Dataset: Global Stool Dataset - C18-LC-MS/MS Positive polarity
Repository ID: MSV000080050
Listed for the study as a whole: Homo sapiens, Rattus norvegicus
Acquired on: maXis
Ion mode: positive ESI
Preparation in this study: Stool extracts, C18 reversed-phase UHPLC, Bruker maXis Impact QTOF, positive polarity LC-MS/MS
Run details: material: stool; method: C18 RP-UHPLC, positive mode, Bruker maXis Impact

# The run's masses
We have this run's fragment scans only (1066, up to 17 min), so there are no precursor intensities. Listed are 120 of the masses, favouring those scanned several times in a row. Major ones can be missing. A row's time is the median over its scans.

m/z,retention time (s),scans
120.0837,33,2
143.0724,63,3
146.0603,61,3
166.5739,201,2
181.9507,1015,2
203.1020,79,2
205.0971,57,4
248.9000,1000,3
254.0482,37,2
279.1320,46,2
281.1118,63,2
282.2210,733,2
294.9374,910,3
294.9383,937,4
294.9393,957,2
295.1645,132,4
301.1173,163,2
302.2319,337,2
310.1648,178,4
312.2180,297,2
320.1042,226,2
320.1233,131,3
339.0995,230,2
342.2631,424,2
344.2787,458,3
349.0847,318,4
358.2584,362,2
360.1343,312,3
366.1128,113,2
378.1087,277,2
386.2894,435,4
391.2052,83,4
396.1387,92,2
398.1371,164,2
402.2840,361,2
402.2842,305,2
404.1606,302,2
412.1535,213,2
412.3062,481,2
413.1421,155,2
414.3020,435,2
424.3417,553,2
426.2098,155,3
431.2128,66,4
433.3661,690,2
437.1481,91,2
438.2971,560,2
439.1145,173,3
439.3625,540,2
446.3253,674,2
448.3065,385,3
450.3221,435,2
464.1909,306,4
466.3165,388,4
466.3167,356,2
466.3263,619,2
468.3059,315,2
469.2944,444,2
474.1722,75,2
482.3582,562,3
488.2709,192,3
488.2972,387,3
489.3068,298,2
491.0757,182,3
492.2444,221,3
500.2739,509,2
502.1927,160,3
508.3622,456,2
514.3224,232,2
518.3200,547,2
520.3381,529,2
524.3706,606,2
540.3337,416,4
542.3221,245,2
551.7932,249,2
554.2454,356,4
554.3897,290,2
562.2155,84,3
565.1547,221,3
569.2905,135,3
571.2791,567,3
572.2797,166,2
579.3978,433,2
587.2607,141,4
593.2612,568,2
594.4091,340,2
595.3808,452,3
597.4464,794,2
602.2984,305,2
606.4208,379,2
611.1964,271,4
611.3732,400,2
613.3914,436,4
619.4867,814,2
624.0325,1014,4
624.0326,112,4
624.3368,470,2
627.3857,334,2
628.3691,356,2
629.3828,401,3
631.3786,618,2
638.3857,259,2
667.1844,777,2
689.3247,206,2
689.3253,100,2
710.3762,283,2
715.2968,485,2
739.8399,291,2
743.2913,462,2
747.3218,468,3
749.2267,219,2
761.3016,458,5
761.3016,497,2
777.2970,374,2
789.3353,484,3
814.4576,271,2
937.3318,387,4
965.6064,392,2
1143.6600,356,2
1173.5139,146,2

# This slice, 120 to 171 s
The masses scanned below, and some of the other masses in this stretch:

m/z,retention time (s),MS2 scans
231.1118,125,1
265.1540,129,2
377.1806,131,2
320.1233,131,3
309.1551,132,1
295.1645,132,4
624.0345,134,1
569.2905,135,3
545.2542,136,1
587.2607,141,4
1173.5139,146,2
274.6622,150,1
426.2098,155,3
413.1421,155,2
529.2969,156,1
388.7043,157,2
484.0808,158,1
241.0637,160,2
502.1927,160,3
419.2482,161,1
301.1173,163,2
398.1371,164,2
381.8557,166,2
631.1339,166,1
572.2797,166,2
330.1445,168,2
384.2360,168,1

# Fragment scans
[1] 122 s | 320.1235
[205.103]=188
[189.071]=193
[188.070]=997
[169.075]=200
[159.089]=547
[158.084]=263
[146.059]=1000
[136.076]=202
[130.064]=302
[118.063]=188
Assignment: Ion formula probably C15H18N3O5+. Estimated probability 0.64.
Chance of each structure for C15H17N3O5 [M+H]+: aspartyltryptophan, NC(CC(=O)O)C(=O)NC(Cc1c[nH]c2ccccc12)C(=O)O: 0.14 | O=C(CCC(=O)NC(Cc1c[nH]c2ccccc12)C(=O)O)NO: 0.11 | NC(CC(=O)NC(Cc1c[nH]c2ccccc12)C(=O)O)C(=O)O: 0.07 | COC(=O)NCC(=O)NC(Cc1c[nH]c2ccccc12)C(=O)O: 0.06 | Tryptophyl-Aspartate, NC(Cc1c[nH]c2ccccc12)C(=O)NC(CC(=O)O)C(=O)O: 0.06 | none of these: 0.56
Peak assignments: m/z 130.064 C9H8N+ | m/z 136.076 C8H10NO+ | m/z 146.059 C9H8NO+ | m/z 169.075 C11H9N2+ | m/z 188.070 C11H10NO2+

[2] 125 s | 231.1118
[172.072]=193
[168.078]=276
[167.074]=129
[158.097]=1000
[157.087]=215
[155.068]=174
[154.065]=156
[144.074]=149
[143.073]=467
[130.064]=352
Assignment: Ion C13H15N2O2+, likely [M+H]+ of C13H14N2O2; structure open. Estimated probability 0.79.
Chance of each structure for C13H14N2O2 [M+H]+: Tetrahydroharman-3-carboxylic acid, CC1NC(C(=O)O)Cc2c1[nH]c1ccccc21: 0.34 | none of these: 0.66
Peak assignments: m/z 130.064 C9H8N+ | m/z 154.065 C11H8N+ | m/z 158.097 C11H12N+

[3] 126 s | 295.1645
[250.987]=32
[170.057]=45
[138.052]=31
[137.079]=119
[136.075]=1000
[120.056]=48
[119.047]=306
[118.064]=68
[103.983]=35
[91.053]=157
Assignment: [M+H]+ of C15H22N2O4: H-Tyr-Leu-OH, CC(C)CC(NC(=O)C(N)Cc1ccc(O)cc1)C(=O)O, or an isomer much like it. Estimated probability 0.91.
Chance of each structure for C15H22N2O4 [M+H]+: H-Tyr-Leu-OH, CC(C)CC(NC(=O)C(N)Cc1ccc(O)cc1)C(=O)O: 0.39 | H-Tyr-Ile-OH, CCC(C)C(NC(=O)C(N)Cc1ccc(O)cc1)C(=O)O: 0.09 | none of these: 0.52
Peak assignments: m/z 91.053 C7H7+ | m/z 118.064 C8H8N+ | m/z 119.047 C8H7O+ | m/z 136.075 C8H10NO+

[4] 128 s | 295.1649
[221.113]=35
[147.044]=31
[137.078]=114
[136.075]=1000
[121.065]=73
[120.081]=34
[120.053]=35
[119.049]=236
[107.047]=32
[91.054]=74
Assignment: [M+H]+ of C15H22N2O4: H-Tyr-Leu-OH, CC(C)CC(NC(=O)C(N)Cc1ccc(O)cc1)C(=O)O, or an isomer much like it. Estimated probability 0.91. Class: Carboxylic acids and derivatives.
Chance of each structure for C15H22N2O4 [M+H]+: H-Tyr-Leu-OH, CC(C)CC(NC(=O)C(N)Cc1ccc(O)cc1)C(=O)O: 0.39 | H-Tyr-Ile-OH, CCC(C)C(NC(=O)C(N)Cc1ccc(O)cc1)C(=O)O: 0.09 | none of these: 0.52
Peak assignments: m/z 91.054 C7H7+ | m/z 119.049 C8H7O+ | m/z 121.065 C8H9O+ | m/z 136.075 C8H10NO+

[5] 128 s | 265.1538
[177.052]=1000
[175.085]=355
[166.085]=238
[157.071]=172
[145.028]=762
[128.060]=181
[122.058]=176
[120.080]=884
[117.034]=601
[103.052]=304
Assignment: [M+H]+ of C14H20N2O3; a weak lead is Feruloylputrescine, COc1cc(C=CC(=O)NCCCCN)ccc1O or something close to it. Estimated probability 0.56.
Chance of each structure for C14H20N2O3 [M+H]+: Feruloylputrescine, COc1cc(C=CC(=O)NCCCCN)ccc1O: 0.34 | COc1ccc(C=CC(=O)NCCCCN)cc1O: 0.10 | none of these: 0.56
Peak assignments: m/z 103.052 C8H7+ | m/z 117.034 C8H5O+ | m/z 120.080 C8H10N+ | m/z 122.058 C7H8NO+ | m/z 145.028 C9H5O2+ | m/z 166.085 C9H12NO2+ | m/z 175.085 C10H11N2O+ | m/z 177.052 C10H9O3+

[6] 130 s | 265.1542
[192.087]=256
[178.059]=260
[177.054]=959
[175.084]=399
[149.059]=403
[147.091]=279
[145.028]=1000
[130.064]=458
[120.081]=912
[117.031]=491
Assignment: [M+H]+ of C14H20N2O3; a weak lead is Feruloylputrescine, COc1cc(C=CC(=O)NCCCCN)ccc1O or something close to it. Estimated probability 0.56.
Chance of each structure for C14H20N2O3 [M+H]+: Feruloylputrescine, COc1cc(C=CC(=O)NCCCCN)ccc1O: 0.44 | COc1ccc(C=CC(=O)NCCCCN)cc1O: 0.16 | none of these: 0.40
Peak assignments: m/z 120.081 C8H10N+ | m/z 130.064 C9H8N+ | m/z 145.028 C9H5O2+ | m/z 147.091 C9H11N2+ | m/z 149.059 C9H9O2+ | m/z 177.054 C10H9O3+

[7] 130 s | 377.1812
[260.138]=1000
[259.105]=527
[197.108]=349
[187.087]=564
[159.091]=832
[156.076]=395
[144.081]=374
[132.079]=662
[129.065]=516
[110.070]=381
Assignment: Ion formula probably C18H25N4O5+. Estimated probability 0.56.
Chance of each structure for C18H24N4O5 [M+H]+: CC(NC(=O)C(Cc1c[nH]c2ccccc12)NC(=O)C(N)C(C)O)C(=O)O: 0.19 | CC(NC(=O)C(NC(=O)C(N)Cc1c[nH]c2ccccc12)C(C)O)C(=O)O: 0.06 | CC(NC(=O)C(CCO)NC(=O)C(N)Cc1c[nH]c2ccccc12)C(=O)O (in silico): 0.03 | none of these: 0.72
Peak assignments: m/z 110.070 C5H8N3+ | m/z 129.065 C5H9N2O2+ | m/z 132.079 C9H10N+ | m/z 144.081 C10H10N+ | m/z 156.076 C6H10N3O2+ | m/z 159.091 C10H11N2+ | m/z 187.087 C11H11N2O+ | m/z 197.108 C13H13N2+ | m/z 260.138 C14H18N3O2+

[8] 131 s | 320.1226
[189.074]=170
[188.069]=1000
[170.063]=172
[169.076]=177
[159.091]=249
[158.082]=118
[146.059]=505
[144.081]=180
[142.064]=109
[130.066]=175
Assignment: [M+H]+ of C15H17N3O5; a weak lead is aspartyltryptophan, NC(CC(=O)O)C(=O)NC(Cc1c[nH]c2ccccc12)C(=O)O or something close to it. Estimated probability 0.58.
Peak assignments: m/z 130.066 C9H8N+ | m/z 142.064 C10H8N+ | m/z 144.081 C10H10N+ | m/z 146.059 C9H8NO+ | m/z 158.082 C7H12NO3+ | m/z 159.091 C10H11N2+ | m/z 169.076 C11H9N2+ | m/z 188.069 C11H10NO2+

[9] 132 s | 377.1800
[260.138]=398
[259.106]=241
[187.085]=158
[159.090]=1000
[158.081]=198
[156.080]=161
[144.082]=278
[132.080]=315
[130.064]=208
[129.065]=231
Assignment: [M+H]+ of C18H24N4O5; a weak lead is CC(NC(=O)C(Cc1c[nH]c2ccccc12)NC(=O)C(N)C(C)O)C(=O)O or something close to it. A better scan would help confirm this. Estimated probability 0.51.
Chance of each structure for C18H24N4O5 [M+H]+: CC(NC(=O)C(Cc1c[nH]c2ccccc12)NC(=O)C(N)C(C)O)C(=O)O: 0.30 | none of these: 0.70
Peak assignments: m/z 129.065 C5H9N2O2+ | m/z 130.064 C9H8N+ | m/z 132.080 C9H10N+ | m/z 144.082 C10H10N+ | m/z 156.080 C11H10N+ | m/z 158.081 C7H12NO3+ | m/z 159.090 C10H11N2+ | m/z 187.085 C11H11N2O+ | m/z 259.106 C14H15N2O3+ | m/z 260.138 C14H18N3O2+

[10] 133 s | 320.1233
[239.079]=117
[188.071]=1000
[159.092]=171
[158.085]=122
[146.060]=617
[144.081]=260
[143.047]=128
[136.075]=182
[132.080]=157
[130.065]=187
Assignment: [M+H]+ of C15H17N3O5; a weak lead is aspartyltryptophan, NC(CC(=O)O)C(=O)NC(Cc1c[nH]c2ccccc12)C(=O)O or something close to it. Estimated probability 0.58. Class: Carboxylic acids and derivatives.
Peak assignments: m/z 130.065 C9H8N+ | m/z 132.080 C9H10N+ | m/z 136.075 C8H10NO+ | m/z 144.081 C10H10N+ | m/z 146.060 C9H8NO+ | m/z 159.092 C10H11N2+ | m/z 188.071 C11H10NO2+ | m/z 239.079 C14H11N2O2+

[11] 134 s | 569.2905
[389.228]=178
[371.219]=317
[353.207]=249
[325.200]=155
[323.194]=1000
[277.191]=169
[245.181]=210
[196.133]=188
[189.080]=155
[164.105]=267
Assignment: Mass differences fit C6H12O6 to 389.228, C12H20O10 to 245.181.

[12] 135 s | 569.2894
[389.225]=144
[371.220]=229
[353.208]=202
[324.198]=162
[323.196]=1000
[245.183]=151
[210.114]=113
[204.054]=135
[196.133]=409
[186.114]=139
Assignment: Mass differences fit C6H12O6 to 389.225, C12H20O10 to 245.183.

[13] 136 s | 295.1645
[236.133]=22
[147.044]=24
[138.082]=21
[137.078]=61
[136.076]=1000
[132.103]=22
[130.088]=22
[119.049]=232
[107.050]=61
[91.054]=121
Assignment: C15H22N2O4, [M+H]+: H-Tyr-Leu-OH or an isomer (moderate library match). CC(C)CC(NC(=O)C(N)Cc1ccc(O)cc1)C(=O)O Ambiguous: H-Tyr-Ile-OH (CCC(C)C(NC(=O)C(N)Cc1ccc(O)cc1)C(=O)O) fits too.
Peak assignments: m/z 91.054 C7H7+ | m/z 119.049 C8H7O+ | m/z 132.103 C6H14NO2+ | m/z 136.076 C8H10NO+ | m/z 147.044 C9H7O2+

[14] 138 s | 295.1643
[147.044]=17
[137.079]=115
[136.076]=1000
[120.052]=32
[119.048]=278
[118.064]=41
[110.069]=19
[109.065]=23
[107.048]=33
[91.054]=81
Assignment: Level 3: C15H22N2O4 | [M+H]+ | H-Tyr-Leu-OH or isomer | CC(C)CC(NC(=O)C(N)Cc1ccc(O)cc1)C(=O)O The isomer H-Tyr-Ile-OH (CCC(C)C(NC(=O)C(N)Cc1ccc(O)cc1)C(=O)O) fits about as well.
Peak assignments: m/z 91.054 C7H7+ | m/z 119.048 C8H7O+ | m/z 136.076 C8H10NO+ | m/z 147.044 C9H7O2+

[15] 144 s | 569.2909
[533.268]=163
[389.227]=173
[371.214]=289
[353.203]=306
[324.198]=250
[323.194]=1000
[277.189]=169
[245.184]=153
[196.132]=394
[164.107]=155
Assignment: Mass differences fit 2 H2O to 533.268, C6H12O6 to 389.227, C12H20O10 to 245.184.

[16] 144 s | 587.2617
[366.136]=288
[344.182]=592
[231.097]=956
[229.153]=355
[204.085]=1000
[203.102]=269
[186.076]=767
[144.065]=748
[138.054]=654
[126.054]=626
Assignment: Unknown.

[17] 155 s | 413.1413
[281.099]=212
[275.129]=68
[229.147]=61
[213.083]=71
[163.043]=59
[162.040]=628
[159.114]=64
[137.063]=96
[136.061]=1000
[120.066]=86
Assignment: [M+H]+ of C15H20N6O8; best candidate, uncertain: N6-Threonylcarbamoyladenosine, CC(O)C(NC(=O)Nc1ncnc2c1ncn2C1OC(CO)C(O)C1O)C(=O)O. Estimated probability 0.63.
Chance of each structure for C15H20N6O8 [M+H]+: N6-Threonylcarbamoyladenosine, CC(O)C(NC(=O)Nc1ncnc2c1ncn2C1OC(CO)C(O)C1O)C(=O)O: 0.63 | CC(O)C(NC(=O)Nc1ncnc2c1ncn2C1(CO)OCC(O)C1O)C(=O)O: 0.06 | CC(O)C(NC(=O)Nc1nc2cncnc2n1C1OC(CO)C(O)C1O)C(=O)O: 0.03 | CC(O)C(NC(=O)Nc1ncnc2c1ncn2C1(O)COC(CO)C1O)C(=O)O: 0.03 | none of these: 0.25
Peak assignments: m/z 120.066 C4H10NO3+ | m/z 213.083 C4H13N4O6+ | m/z 281.099 C10H13N6O4+

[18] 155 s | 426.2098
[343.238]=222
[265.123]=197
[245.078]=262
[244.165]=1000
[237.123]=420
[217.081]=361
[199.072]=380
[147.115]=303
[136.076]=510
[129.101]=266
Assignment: Unknown.

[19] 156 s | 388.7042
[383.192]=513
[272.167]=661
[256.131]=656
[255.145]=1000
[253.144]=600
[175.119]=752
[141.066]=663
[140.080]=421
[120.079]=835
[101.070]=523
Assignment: By mass alone: 101.070 C4H9N2O+.

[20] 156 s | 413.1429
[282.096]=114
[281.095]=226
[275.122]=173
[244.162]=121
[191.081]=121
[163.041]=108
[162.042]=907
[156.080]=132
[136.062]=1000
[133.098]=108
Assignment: [M+H]+ of C15H20N6O8; best candidate, uncertain: N6-Threonylcarbamoyladenosine, CC(O)C(NC(=O)Nc1ncnc2c1ncn2C1OC(CO)C(O)C1O)C(=O)O. Estimated probability 0.66.
Chance of each structure for C15H20N6O8 [M+H]+: N6-Threonylcarbamoyladenosine, CC(O)C(NC(=O)Nc1ncnc2c1ncn2C1OC(CO)C(O)C1O)C(=O)O: 0.66 | none of these: 0.34
Peak assignments: m/z 133.098 C5H13N2O2+ | m/z 156.080 C11H10N+ | m/z 162.042 C6H4N5O+ | m/z 191.081 C10H11N2O2+ | m/z 281.095 C9H17N2O8+

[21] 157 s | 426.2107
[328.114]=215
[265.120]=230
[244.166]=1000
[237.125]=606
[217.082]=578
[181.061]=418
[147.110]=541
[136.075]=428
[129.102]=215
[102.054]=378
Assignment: By mass alone: 102.054 C4H8NO2+.

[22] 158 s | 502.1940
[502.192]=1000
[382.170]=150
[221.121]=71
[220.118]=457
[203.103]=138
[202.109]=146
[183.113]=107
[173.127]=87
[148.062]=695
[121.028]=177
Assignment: Ion formula probably C23H28N5O8+. Estimated probability 0.51.
Peak assignments: m/z 121.028 C7H5O2+ | m/z 173.127 C8H17N2O2+ | m/z 183.113 C9H15N2O2+ | m/z 203.103 C8H15N2O4+ | m/z 382.170 C16H24N5O6+ | m/z 502.192 C23H28N5O8+ precursor

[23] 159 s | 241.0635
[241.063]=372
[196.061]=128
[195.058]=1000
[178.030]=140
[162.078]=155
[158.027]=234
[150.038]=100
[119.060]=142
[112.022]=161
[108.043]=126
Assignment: Ion formula probably C10H13N2O3S+. Estimated probability 0.55.
Peak assignments: m/z 108.043 C6H6NO+ | m/z 112.022 C5H6NS+ | m/z 119.060 C7H7N2+ | m/z 150.038 C8H8NS+ | m/z 158.027 C6H8NO2S+ | m/z 178.030 C9H8NOS+ | m/z 195.058 C9H11N2OS+ | m/z 241.063 C10H13N2O3S+ precursor

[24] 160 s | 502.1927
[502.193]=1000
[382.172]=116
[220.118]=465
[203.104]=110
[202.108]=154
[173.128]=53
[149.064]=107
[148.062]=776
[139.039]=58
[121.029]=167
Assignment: Ion formula probably C23H28N5O8+. Estimated probability 0.51.
Peak assignments: m/z 121.029 C7H5O2+ | m/z 139.039 C7H7O3+ | m/z 173.128 C8H17N2O2+ | m/z 502.193 C23H28N5O8+ precursor

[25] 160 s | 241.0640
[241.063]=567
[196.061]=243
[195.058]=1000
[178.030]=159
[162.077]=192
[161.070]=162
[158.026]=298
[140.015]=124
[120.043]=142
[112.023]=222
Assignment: Ion formula probably C10H13N2O3S+. Estimated probability 0.53.
Peak assignments: m/z 120.043 C7H6NO+ | m/z 140.015 C6H6NOS+ | m/z 158.026 C6H8NO2S+ | m/z 161.070 C9H9N2O+ | m/z 178.030 C9H8NOS+ | m/z 195.058 C9H11N2OS+ | m/z 241.063 C10H13N2O3S+ precursor

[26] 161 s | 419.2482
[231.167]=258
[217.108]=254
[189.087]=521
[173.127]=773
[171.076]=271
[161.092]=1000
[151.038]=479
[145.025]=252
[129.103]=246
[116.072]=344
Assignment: [M+H]+ of C18H34N4O7; a weak lead is CC(C)CC(NC(=O)C(NC(=O)C(NC(=O)C(N)CO)C(C)O)C(C)C)C(=O)O or something close to it. A better scan would help confirm this. Estimated probability 0.50.
Chance of each structure for C18H34N4O7 [M+H]+: CC(C)CC(NC(=O)C(NC(=O)C(NC(=O)C(N)CO)C(C)O)C(C)C)C(=O)O: 0.18 | CCC(C)C(NC(=O)C(NC(=O)C(NC(=O)C(N)CO)C(C)O)C(C)C)C(=O)O (in silico): 0.03 | none of these: 0.79
Peak assignments: m/z 129.103 C6H13N2O+ | m/z 145.025 C4H5N2O4+ | m/z 151.038 C8H7O3+ | m/z 161.092 C6H13N2O3+ | m/z 171.076 C7H11N2O3+ | m/z 173.127 C8H17N2O2+ | m/z 189.087 C7H13N2O4+

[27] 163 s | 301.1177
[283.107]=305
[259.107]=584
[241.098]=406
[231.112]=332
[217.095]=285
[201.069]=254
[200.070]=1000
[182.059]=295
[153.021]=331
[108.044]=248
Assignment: Ion C16H17N2O4+, likely [M+H]+ of C16H16N2O4; structure open. Estimated probability 0.76.
Chance of each structure for C16H16N2O4 [M+H]+: CC(=O)Nc1ccc(O)c(-c2cc(NC(C)=O)ccc2O)c1: 0.22 | CC(=O)Nc1ccc(-c2ccc(NC(C)=O)c(O)c2)cc1O: 0.05 | none of these: 0.73
Peak assignments: m/z 108.044 C6H6NO+ | m/z 182.059 C12H8NO+ | m/z 200.070 C12H10NO2+ | m/z 217.095 C12H13N2O2+ | m/z 231.112 C13H15N2O2+ | m/z 241.098 C14H13N2O2+ | m/z 259.107 C14H15N2O3+ | m/z 283.107 C16H15N2O3+

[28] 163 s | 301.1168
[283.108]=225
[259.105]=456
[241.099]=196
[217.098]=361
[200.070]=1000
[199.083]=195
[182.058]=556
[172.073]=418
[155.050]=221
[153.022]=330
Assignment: Ion formula probably C16H17N2O4+. Estimated probability 0.68.
Chance of each structure for C16H16N2O4 [M+H]+: CC(=O)Nc1ccc(O)c(-c2cc(NC(C)=O)ccc2O)c1: 0.39 | CC(=O)Nc1ccc(-c2ccc(NC(C)=O)c(O)c2)cc1O: 0.05 | none of these: 0.56
Peak assignments: m/z 155.050 C11H7O+ | m/z 172.073 C11H10NO+ | m/z 182.058 C12H8NO+ | m/z 200.070 C12H10NO2+ | m/z 217.098 C12H13N2O2+ | m/z 259.105 C14H15N2O3+ | m/z 283.108 C16H15N2O3+

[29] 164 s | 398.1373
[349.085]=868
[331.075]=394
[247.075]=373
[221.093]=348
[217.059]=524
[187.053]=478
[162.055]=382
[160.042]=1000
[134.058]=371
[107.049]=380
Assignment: Ion formula probably C17H24N3O6S+. Estimated probability 0.70.
Peak assignments: m/z 107.049 C7H7O+ | m/z 134.058 C8H8NO+ | m/z 160.042 C6H10NO2S+ | m/z 162.055 C9H8NO2+ | m/z 217.059 C11H9N2O3+ | m/z 247.075 C9H15N2O4S+ | m/z 331.075 C16H15N2O4S+ | m/z 349.085 C16H17N2O5S+

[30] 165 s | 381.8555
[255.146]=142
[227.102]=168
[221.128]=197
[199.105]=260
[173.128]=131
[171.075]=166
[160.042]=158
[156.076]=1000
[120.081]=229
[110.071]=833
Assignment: By mass alone: 120.081 C8H10N+.

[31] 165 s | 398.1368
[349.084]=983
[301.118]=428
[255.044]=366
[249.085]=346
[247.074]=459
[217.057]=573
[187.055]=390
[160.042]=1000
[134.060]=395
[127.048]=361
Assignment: Ion formula probably C17H24N3O6S+. Estimated probability 0.70.
Peak assignments: m/z 127.048 C5H7N2O2+ | m/z 134.060 C8H8NO+ | m/z 160.042 C6H10NO2S+ | m/z 247.074 C9H15N2O4S+ | m/z 249.085 C12H13N2O4+ | m/z 349.084 C16H17N2O5S+

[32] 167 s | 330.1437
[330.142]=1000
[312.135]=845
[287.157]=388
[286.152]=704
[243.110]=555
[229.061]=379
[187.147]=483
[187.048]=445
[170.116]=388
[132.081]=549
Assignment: Ion formula probably C17H20N3O4+. Estimated probability 0.61.
Chance of each structure for C17H19N3O4 [M+H]+: O=C(O)c1cn(C2CC2)c2cc(N3CCNCC3)c(O)cc2c1=O: 0.11 | O=C(O)c1cn(C2CC2)c2cc(N3CCNCC3)cc(O)c2c1=O (in silico): 0.09 | none of these: 0.80
Peak assignments: m/z 132.081 C9H10N+ | m/z 170.116 C9H16NO2+ | m/z 187.048 C10H7N2O2+ | m/z 187.147 C14H19+ | m/z 229.061 C12H9N2O3+ | m/z 243.110 C14H15N2O2+ | m/z 286.152 C16H20N3O2+ | m/z 312.135 C17H18N3O3+ | m/z 330.142 C17H20N3O4+ precursor

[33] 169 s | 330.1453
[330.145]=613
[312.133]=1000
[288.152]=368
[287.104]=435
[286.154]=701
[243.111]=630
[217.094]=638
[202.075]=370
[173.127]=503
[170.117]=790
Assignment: Ion C17H20N3O4+, likely [M+H]+ of C17H19N3O4; structure open. A better scan would help confirm this. Estimated probability 0.84.
Chance of each structure for C17H19N3O4 [M+H]+: O=C(O)c1cn(C2CC2)c2cc(N3CCNCC3)c(O)cc2c1=O: 0.32 | O=C(O)c1cn(C2CC2)c2cc(N3CCNCC3)cc(O)c2c1=O (in silico): 0.04 | none of these: 0.64
Peak assignments: m/z 170.117 C9H16NO2+ | m/z 217.094 C12H13N2O2+ | m/z 243.111 C14H15N2O2+ | m/z 286.154 C16H20N3O2+ | m/z 287.104 C15H15N2O4+ | m/z 312.133 C17H18N3O3+ | m/z 330.145 C17H20N3O4+ precursor

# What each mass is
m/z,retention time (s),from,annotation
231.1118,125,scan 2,probably C13H14N2O2 [M+H]+
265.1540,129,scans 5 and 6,"tentatively Feruloylputrescine or an isomer, C14H20N2O3 [M+H]+"
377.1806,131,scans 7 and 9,"tentatively CC(NC(=O)C(Cc1c[nH]c2ccccc12)NC(=O)C(N)C(C)O)C(=O)O or an isomer, C18H24N4O5 [M+H]+"
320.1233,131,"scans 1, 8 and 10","tentatively aspartyltryptophan or an isomer, C15H17N3O5 [M+H]+"
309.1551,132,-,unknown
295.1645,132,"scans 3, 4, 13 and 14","H-Tyr-Leu-OH or an isomer, C15H22N2O4 [M+H]+"
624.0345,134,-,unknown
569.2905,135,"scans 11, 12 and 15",unknown
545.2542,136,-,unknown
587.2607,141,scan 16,unknown
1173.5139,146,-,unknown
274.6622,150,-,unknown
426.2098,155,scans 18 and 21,unknown
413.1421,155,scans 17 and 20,"tentatively N6-Threonylcarbamoyladenosine, C15H20N6O8 [M+H]+"
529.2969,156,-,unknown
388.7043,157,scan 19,unknown
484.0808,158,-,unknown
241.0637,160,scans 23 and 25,tentatively C10H13N2O3S+
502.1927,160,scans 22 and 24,tentatively C23H28N5O8+
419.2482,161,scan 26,"tentatively CC(C)CC(NC(=O)C(NC(=O)C(NC(=O)C(N)CO)C(C)O)C(C)C)C(=O)O or an isomer, C18H34N4O7 [M+H]+"
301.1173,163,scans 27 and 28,probably C16H16N2O4 [M+H]+
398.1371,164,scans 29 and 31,tentatively C17H24N3O6S+
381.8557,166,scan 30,unknown
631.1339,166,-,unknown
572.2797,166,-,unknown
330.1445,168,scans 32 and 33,probably C17H19N3O4 [M+H]+
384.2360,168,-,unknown